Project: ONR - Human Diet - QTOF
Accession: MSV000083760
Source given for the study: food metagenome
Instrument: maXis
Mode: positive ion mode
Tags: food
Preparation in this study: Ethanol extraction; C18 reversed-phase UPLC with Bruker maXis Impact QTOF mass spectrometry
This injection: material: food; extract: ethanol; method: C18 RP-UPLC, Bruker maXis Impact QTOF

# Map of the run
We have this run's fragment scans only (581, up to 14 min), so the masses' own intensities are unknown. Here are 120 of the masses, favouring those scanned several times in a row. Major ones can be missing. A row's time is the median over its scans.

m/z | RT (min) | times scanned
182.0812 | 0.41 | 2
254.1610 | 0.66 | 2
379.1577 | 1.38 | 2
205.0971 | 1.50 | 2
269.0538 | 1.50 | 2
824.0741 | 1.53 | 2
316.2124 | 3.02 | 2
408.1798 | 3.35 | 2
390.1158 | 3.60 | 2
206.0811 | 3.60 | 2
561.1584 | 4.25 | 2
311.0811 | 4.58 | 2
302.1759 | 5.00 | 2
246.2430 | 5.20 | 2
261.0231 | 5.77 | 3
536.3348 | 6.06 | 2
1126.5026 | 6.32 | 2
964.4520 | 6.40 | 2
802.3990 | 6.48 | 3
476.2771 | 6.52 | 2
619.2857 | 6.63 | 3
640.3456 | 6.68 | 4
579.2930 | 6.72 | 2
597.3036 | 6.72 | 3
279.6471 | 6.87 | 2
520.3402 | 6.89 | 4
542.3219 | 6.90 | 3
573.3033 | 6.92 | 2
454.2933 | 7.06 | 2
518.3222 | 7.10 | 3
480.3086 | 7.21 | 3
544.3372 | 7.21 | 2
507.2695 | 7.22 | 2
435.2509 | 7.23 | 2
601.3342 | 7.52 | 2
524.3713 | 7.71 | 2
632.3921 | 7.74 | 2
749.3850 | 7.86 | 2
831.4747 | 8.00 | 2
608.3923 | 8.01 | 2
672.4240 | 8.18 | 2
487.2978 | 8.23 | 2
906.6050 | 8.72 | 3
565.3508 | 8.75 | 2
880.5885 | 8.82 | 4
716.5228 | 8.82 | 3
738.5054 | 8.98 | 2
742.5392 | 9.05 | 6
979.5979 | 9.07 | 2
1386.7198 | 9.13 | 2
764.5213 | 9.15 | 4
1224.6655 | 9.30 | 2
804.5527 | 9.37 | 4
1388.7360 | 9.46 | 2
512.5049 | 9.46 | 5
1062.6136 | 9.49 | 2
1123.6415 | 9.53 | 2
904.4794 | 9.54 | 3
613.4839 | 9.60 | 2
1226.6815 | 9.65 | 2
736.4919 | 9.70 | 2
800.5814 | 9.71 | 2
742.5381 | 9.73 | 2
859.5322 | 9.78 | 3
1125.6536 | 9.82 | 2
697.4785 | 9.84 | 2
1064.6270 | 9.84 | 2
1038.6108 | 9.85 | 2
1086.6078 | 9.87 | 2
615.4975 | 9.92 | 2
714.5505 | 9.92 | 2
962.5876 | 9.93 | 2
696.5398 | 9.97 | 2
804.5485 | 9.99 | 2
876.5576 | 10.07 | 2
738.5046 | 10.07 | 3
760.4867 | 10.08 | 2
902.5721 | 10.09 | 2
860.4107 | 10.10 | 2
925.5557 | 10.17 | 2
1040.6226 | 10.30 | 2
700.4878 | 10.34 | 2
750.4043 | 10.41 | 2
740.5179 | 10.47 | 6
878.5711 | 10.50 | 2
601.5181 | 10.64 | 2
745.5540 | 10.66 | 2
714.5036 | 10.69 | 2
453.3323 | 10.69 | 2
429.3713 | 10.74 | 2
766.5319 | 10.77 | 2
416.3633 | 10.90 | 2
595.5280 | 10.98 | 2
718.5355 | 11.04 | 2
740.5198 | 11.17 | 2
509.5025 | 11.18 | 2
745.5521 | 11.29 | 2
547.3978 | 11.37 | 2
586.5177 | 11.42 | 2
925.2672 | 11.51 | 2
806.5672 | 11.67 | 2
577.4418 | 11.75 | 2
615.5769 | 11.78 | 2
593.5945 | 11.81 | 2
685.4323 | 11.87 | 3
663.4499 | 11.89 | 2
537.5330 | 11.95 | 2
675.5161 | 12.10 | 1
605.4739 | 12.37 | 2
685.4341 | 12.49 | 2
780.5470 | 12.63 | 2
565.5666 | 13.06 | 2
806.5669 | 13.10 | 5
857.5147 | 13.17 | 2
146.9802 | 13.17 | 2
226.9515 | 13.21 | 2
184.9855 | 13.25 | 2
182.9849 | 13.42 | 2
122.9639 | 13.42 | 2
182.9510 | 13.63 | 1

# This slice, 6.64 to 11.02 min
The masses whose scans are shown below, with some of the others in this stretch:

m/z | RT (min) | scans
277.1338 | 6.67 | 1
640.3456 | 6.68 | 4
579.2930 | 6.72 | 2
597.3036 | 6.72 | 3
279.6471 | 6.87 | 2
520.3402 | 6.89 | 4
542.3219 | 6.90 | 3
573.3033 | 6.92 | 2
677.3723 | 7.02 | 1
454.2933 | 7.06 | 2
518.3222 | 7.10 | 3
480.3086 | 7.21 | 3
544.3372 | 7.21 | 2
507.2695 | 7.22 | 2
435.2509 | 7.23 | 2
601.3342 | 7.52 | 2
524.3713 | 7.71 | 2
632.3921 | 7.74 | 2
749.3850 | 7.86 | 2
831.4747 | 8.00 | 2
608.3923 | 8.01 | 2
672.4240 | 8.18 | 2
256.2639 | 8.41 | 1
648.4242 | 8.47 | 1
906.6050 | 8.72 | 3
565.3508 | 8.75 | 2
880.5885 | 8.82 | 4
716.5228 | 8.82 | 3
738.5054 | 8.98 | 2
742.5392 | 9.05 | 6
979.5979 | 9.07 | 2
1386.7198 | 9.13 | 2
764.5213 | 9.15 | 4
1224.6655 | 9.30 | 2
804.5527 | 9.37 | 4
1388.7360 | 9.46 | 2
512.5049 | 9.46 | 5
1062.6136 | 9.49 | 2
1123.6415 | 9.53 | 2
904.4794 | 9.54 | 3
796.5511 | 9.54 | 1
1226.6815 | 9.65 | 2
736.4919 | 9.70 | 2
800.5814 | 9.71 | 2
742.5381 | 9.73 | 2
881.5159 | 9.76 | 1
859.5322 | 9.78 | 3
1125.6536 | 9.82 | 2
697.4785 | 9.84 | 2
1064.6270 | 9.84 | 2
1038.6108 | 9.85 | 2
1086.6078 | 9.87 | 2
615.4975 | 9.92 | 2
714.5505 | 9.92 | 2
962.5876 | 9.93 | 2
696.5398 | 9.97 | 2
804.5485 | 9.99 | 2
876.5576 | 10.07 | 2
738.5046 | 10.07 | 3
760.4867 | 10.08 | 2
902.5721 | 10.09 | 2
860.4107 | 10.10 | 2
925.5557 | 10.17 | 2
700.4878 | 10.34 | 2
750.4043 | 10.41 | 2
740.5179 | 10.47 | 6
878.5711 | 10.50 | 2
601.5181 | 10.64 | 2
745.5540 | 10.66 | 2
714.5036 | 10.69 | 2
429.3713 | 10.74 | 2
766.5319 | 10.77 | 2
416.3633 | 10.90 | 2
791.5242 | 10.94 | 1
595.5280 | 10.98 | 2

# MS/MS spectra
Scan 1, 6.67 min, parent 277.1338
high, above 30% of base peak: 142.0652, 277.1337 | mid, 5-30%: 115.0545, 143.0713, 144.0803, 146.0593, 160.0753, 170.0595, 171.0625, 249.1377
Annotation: Composition C18H17N2O+; not identified further.
Fragment ions: m/z 277.1337 precursor; m/z 170.0595 C11H8NO+ loss of C7H9N; m/z 160.0753 C10H10NO+ loss of C8H7N; m/z 146.0593 C9H8NO+ loss of C9H9N; m/z 144.0803 C10H10N+ loss of C8H7NO; m/z 142.0652 C10H8N+ loss of C8H9NO; m/z 115.0545 C9H7+ loss of C9H10N2O

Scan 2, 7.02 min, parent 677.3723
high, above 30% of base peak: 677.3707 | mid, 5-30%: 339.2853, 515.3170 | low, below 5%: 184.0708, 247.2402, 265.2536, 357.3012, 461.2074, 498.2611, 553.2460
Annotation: Best ion formula, uncertain: C31H58NaO14+.

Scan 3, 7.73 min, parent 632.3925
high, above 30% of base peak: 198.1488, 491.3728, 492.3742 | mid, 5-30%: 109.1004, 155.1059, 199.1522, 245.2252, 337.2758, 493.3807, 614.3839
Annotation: Composition C32H59NO9P+; not identified further. Class: Glycerophospholipids.
Fragment ions: m/z 614.3839 C32H57NO8P+ loss of H2O; m/z 493.3807 C30H54O3P+ loss of C2H5NO6; m/z 491.3728 C30H51O5+ loss of C2H8NO4P; m/z 198.1488 C11H20NO2+; m/z 155.1059 C9H15O2+; m/z 109.1004 C8H13+

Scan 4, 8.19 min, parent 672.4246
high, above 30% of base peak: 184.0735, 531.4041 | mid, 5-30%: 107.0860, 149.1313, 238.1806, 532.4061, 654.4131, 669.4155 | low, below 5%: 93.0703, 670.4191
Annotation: Composition C35H63NO9P+; not identified further. Class: Glycerophospholipids.
Fragment ions: m/z 654.4131 C35H61NO8P+ loss of H2O; m/z 531.4041 C33H55O5+ loss of C2H8NO4P; m/z 238.1806 C14H24NO2+; m/z 184.0735 C5H15NO4P+; m/z 107.0860 C8H11+; m/z 93.0703 C7H9+

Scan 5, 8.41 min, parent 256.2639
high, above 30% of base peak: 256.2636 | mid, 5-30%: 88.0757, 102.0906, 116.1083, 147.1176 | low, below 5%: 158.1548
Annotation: Likely formula C16H33NO ([M+H]+, ion C16H34NO+).
Fragment ions: m/z 256.2636 precursor; m/z 158.1548 C9H20NO+ loss of C7H14; m/z 102.0906 C5H12NO+ loss of C11H22; m/z 88.0757 C4H10NO+ loss of C12H24
Structure candidates for C16H33NO [M+H]+, most likely first: N-heptylnonanamide, CCCCCCCCC(=O)NCCCCCCC, p=0.40; N-dodecylbutanamide, CCCCCCCCCCCCNC(=O)CCC, p=0.10; Palmitamide, CCCCCCCCCCCCCCCC(N)=O, p=0.08; N-tetradecylacetamide, CCCCCCCCCCCCCCNC(C)=O, p=0.04; not listed, p=0.38

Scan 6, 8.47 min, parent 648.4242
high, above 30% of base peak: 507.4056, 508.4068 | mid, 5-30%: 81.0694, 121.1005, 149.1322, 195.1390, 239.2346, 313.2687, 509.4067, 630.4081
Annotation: Composition C33H63NO9P+; not identified further. Class: Glycerophospholipids.
Fragment ions: m/z 507.4056 C31H55O5+ loss of C2H8NO4P; m/z 195.1390 C12H19O2+; m/z 149.1322 C11H17+; m/z 121.1005 C9H13+; m/z 81.0694 C6H9+

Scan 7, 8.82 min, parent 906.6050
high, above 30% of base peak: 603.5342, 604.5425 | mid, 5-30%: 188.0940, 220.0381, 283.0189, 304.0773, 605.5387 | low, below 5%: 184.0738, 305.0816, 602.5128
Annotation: [M+H]+ of C47H88NO13P; a weak lead is CCCCCC=CCC=CCCCCCCCC(=O)OC(COC(=O)CCCCCCCCCCCCCCCCC)COP(=O)(O)OCCNCC1(O)OCC(O)C(O)C1O or something close to it. Class: Glycerophospholipids.
Fragment ions: m/z 604.5425 C35H75NO4P+; m/z 603.5342 C39H71O4+
Structure candidates for C47H88NO13P [M+H]+, most likely first: CCCCCC=CCC=CCCCCCCCC(=O)OC(COC(=O)CCCCCCCCCCCCCCCCC)COP(=O)(O)OCCNCC1(O)OCC(O)C(O)C1O, p=0.18; not listed, p=0.82

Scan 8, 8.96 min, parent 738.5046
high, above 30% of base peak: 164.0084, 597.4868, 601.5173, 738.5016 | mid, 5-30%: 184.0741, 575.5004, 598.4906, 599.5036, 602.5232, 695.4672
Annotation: Best ion formula, uncertain: C39H74NNaO8P+. Class: Glycerophospholipids.
Fragment ions: m/z 738.5016 precursor; m/z 601.5173 C37H70NaO4+ loss of C2H4NO4P; m/z 575.5004 C35H68NaO4+ loss of C4H6NO4P; m/z 164.0084 C2H8NNaO4P+

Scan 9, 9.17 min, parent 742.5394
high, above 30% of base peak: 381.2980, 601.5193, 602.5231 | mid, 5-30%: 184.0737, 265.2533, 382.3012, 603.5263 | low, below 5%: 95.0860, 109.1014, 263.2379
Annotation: Composition C41H77NO8P+; not identified further.

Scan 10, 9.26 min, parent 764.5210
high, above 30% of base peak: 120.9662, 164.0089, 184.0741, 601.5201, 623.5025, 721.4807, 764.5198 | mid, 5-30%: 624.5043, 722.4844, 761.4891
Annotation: Composition C41H76NNaO8P+; not identified further. Class: Glycerophospholipids.
Fragment ions: m/z 764.5198 precursor; m/z 722.4844 C39H72NaO8P+•; m/z 721.4807 C39H71NaO8P+ loss of C2H5N; m/z 601.5201 C39H69O4+ loss of C2H7NNaO4P; m/z 164.0089 C2H8NNaO4P+

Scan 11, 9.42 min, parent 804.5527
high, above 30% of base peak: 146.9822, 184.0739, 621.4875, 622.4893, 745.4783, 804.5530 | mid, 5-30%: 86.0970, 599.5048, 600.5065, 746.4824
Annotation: Tentatively the lipid PC 36:4 (C44H80NO8P, [M+Na]+).
Fragment ions: m/z 804.5530 precursor; m/z 745.4783 C41H71NaO8P+ loss of C3H9N; m/z 599.5048 C39H67O4+; m/z 146.9822 C2H5NaO4P+; m/z 86.0970 C5H12N+

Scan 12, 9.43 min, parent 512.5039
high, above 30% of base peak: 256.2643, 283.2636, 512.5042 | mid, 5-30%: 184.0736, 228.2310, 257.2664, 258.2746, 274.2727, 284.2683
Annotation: Composition C32H66NO3+; not identified further. This scan alone may not settle the call.
Fragment ions: m/z 512.5042 precursor; m/z 283.2636 C18H35O2+; m/z 256.2643 C16H34NO+

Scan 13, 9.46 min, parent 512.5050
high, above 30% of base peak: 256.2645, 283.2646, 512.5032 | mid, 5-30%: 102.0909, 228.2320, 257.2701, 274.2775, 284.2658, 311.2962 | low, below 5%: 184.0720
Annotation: Composition C32H66NO3+; not identified further.

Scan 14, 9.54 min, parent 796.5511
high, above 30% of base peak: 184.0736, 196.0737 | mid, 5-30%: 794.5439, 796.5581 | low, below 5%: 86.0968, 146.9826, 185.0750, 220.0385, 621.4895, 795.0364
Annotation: Likely formula C44H78NO9P ([M+H]+, ion C44H79NO9P+). Class: Glycerophospholipids.
Fragment ions: m/z 796.5581 precursor; m/z 196.0737 C6H15NO4P+; m/z 184.0736 C5H15NO4P+

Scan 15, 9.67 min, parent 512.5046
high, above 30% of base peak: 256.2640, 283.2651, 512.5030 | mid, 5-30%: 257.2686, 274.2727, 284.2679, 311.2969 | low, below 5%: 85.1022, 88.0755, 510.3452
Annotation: Composition C32H66NO3+; not identified further. This scan alone may not settle the call.

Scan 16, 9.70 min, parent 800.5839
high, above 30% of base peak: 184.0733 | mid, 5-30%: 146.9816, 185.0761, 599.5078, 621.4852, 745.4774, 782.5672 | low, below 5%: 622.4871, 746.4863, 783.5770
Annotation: Tentatively the lipid PC 36:3;O (C44H82NO9P, [M+H]+).
Fragment ions: m/z 621.4852 C34H70O7P+ loss of C10H13NO2; m/z 184.0733 C5H15NO4P+

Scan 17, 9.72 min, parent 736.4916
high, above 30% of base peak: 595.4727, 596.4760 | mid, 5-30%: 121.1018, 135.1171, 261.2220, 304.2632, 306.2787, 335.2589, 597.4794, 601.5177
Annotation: PE 36:6, C41H70NO8P, [M+H]+; phosphatidylethanolamine by its class-specific fragments.
Fragment ions: m/z 601.5177 C39H69O4+ loss of C2H2NO4P; m/z 595.4727 C39H63O4+ loss of C2H8NO4P; m/z 335.2589 C21H35O3+; m/z 306.2787 C20H36NO+; m/z 304.2632 C20H34NO+; m/z 261.2220 C18H29O+; m/z 135.1171 C10H15+; m/z 121.1018 C9H13+

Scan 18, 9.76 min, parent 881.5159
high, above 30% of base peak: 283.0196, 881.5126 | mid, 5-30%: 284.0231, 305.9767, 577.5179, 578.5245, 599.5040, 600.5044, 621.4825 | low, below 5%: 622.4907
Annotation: Likely formula C45H79O13P ([M+Na]+, ion C45H79NaO13P+). Class: Glycerophospholipids.
Fragment ions: m/z 881.5126 precursor; m/z 599.5040 C39H67O4+; m/z 283.0196 C6H13NaO9P+

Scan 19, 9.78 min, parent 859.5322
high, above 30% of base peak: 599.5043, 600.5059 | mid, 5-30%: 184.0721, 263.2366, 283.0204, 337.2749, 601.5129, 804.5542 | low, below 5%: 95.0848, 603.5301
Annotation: Appears at about the same time as scan 18, and together they fit one molecule, C45H79O13P, as [M+Na]+ there and [M+H]+ here. Tentatively the lipid PI 36:4 (C45H79O13P, [M+H]+).
Fragment ions: m/z 599.5043 C39H67O4+; m/z 337.2749 C21H37O3+; m/z 263.2366 C18H31O+

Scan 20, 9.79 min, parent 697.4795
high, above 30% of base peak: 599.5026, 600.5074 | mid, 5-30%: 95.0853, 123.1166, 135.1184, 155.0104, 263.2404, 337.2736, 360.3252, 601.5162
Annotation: Losses from the precursor: H3PO4 to 599.5026. Low-mass fragments fit 123.1166 C9H15+, 95.0853 C7H11+.

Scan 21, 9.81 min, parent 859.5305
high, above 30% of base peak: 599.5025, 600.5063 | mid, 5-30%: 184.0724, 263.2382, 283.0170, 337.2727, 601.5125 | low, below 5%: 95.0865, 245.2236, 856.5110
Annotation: Comes out with scan 18, and the two masses fit one molecule, C45H79O13P, as [M+Na]+ there and [M+H]+ here. Tentatively the lipid PI 36:4 (C45H79O13P, [M+H]+).
Fragment ions: m/z 599.5025 C39H67O4+; m/z 263.2382 C18H31O+; m/z 95.0865 C7H11+

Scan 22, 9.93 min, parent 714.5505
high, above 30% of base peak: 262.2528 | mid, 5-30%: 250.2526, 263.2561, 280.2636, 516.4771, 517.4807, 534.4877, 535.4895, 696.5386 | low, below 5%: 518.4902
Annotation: Tentatively the lipid HexCer 34:2;O3 (C40H75NO9, [M+H]+).
Fragment ions: m/z 534.4877 C34H64NO3+ loss of C6H12O6; m/z 516.4771 C34H62NO2+ loss of C6H14O7; m/z 280.2636 C18H34NO+; m/z 262.2528 C18H32N+; m/z 250.2526 C17H32N+

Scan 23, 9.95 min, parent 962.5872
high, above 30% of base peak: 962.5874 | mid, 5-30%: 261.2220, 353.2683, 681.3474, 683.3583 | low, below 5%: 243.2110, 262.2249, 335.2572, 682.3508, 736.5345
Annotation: Not annotated.

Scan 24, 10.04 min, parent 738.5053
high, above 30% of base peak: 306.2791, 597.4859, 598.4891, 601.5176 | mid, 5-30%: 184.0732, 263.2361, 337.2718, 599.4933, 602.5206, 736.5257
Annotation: Composition C41H73NO8P+; not identified further.

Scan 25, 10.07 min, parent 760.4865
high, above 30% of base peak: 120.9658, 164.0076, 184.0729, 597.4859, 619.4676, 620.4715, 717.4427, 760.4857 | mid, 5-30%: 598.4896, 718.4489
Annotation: Composition C41H72NNaO8P+; not identified further. Class: Glycerophospholipids.
Fragment ions: m/z 760.4857 precursor; m/z 164.0076 C2H8NNaO4P+

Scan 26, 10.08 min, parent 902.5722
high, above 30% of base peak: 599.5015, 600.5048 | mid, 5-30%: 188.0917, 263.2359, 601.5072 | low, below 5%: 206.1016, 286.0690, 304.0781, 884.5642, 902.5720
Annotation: Likely formula C47H84NO13P ([M+H]+, ion C47H85NO13P+).

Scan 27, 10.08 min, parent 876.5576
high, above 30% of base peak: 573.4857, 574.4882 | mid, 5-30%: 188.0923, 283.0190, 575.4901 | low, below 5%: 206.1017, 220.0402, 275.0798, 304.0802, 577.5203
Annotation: Best ion formula, uncertain: C43H84NNaO13P+. This ion alone may not settle the call.
Fragment ions: m/z 577.5203 C37H69O4+; m/z 573.4857 C35H66NaO4+; m/z 283.0190 C6H13NaO9P+; m/z 206.1017 C8H16NO5+; m/z 188.0923 C8H14NO4+

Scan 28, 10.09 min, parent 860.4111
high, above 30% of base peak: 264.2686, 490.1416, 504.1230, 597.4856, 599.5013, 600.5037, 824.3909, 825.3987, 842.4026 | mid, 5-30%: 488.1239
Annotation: Losses from the precursor: H2O to 842.4026, 2 H2O to 824.3909.

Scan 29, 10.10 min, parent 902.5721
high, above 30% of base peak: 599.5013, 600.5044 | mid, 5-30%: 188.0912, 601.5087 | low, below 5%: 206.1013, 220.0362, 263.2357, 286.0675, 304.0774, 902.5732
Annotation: Likely formula C47H84NO13P ([M+H]+, ion C47H85NO13P+).

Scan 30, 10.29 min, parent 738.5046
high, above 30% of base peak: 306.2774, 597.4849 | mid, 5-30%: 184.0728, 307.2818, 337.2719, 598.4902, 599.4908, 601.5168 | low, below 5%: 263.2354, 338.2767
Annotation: Composition C41H73NO8P+; not identified further.

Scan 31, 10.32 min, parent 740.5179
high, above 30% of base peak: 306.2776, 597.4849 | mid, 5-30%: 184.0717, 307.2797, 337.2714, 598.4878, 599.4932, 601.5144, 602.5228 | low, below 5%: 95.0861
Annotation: Best ion formula, uncertain: C39H76NNaO8P+. This ion alone may not settle the call.
Fragment ions: m/z 337.2714 C19H38NaO3+; m/z 306.2776 C18H37NNaO+; m/z 95.0861 C7H11+

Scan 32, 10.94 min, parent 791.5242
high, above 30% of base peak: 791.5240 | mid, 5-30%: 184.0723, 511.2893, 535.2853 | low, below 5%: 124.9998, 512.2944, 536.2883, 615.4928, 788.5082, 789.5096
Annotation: Losses from the precursor: C6H8O6 to 615.4928.

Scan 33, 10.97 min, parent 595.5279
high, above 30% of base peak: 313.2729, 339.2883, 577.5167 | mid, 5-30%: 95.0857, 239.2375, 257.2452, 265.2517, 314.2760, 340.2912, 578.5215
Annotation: Composition C37H71O5+; not identified further.

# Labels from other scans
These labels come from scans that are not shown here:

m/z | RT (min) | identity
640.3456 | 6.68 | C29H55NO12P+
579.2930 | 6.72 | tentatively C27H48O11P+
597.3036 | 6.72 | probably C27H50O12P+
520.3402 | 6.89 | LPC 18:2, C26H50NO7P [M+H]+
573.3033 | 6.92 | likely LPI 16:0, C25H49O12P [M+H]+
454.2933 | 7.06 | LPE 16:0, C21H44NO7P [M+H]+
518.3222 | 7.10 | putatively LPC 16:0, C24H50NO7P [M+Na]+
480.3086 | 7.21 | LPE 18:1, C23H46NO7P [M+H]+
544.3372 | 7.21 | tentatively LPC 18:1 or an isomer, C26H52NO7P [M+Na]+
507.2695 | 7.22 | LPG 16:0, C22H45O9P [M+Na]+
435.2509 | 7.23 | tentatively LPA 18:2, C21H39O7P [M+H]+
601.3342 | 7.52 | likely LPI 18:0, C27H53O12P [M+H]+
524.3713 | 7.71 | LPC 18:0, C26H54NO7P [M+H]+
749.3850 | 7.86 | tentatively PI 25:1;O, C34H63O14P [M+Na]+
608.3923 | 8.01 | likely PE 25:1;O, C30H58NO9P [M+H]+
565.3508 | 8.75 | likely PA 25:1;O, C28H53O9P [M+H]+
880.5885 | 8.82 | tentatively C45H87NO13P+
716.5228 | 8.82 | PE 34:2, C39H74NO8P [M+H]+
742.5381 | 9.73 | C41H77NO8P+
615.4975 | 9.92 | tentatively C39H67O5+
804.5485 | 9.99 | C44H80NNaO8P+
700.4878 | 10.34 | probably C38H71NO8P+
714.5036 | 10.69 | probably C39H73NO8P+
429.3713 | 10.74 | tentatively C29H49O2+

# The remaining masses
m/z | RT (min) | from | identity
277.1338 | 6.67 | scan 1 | C18H17N2O+
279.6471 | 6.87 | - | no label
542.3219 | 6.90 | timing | probably [M+Na]+ of the molecule that gives 520.3402 (LPC 18:2)
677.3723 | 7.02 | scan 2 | tentatively C31H58NaO14+
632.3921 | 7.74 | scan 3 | C32H59NO9P+
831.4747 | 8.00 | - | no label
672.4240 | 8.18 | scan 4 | C35H63NO9P+
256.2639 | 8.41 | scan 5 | probably C16H33NO [M+H]+
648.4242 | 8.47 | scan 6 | C33H63NO9P+
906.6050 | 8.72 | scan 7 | tentatively CCCCCC=CCC=CCCCCCCCC(=O)OC(COC(=O)CCCCCCCCCCCCCCCCC)COP(=O)(O)OCCNCC1(O)OCC(O)C(O)C1O or an isomer, C47H88NO13P [M+H]+
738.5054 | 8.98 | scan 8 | tentatively C39H74NNaO8P+
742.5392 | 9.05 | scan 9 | probably C41H77NO8P+
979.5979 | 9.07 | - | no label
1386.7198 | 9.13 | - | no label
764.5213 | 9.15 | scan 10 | C41H76NNaO8P+
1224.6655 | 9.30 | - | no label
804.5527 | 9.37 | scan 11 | tentatively PC 36:4, C44H80NO8P [M+Na]+
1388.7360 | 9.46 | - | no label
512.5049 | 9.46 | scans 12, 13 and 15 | probably C32H66NO3+
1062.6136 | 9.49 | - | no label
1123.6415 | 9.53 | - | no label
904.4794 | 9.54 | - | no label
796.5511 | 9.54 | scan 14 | probably C44H78NO9P [M+H]+
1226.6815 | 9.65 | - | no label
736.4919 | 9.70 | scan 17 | PE 36:6, C41H70NO8P [M+H]+
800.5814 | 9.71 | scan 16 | tentatively PC 36:3;O, C44H82NO9P [M+H]+
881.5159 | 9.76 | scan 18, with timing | probably [M+Na]+ of the molecule that gives 859.5322 (tentatively PI 36:4)
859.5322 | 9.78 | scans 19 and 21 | tentatively PI 36:4, C45H79O13P [M+H]+
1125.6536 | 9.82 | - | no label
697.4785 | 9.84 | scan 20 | no label
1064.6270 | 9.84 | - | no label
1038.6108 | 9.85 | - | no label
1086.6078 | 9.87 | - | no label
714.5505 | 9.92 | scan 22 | tentatively HexCer 34:2;O3, C40H75NO9 [M+H]+
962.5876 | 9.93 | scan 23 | no label
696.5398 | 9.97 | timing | probably [M+H-H2O]+ of the molecule that gives 714.5505 (tentatively HexCer 34:2;O3)
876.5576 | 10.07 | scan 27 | tentatively C43H84NNaO13P+
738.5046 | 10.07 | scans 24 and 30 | probably C41H73NO8P+
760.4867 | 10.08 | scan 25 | C41H72NNaO8P+
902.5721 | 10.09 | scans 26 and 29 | probably C47H84NO13P [M+H]+
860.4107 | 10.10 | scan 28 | no label
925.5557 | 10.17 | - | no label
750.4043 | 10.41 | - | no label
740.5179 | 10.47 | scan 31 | tentatively C39H76NNaO8P+
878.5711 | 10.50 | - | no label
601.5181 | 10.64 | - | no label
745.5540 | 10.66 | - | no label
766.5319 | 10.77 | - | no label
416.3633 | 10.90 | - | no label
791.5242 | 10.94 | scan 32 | no label
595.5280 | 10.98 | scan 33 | probably C37H71O5+

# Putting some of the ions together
- At 6.89 min, 2 masses probably come from one molecule, LPC 18:2 (C26H50NO7P): 520.3402 [M+H]+ and 542.3219 [M+Na]+.
- At 9.78 min, 2 masses probably come from one molecule, tentatively PI 36:4 (C45H79O13P): 859.5322 [M+H]+ and 881.5159 [M+Na]+.
- At 9.92 min, 2 masses probably come from one molecule, tentatively HexCer 34:2;O3 (C40H75NO9): 714.5505 [M+H]+ and 696.5398 [M+H-H2O]+.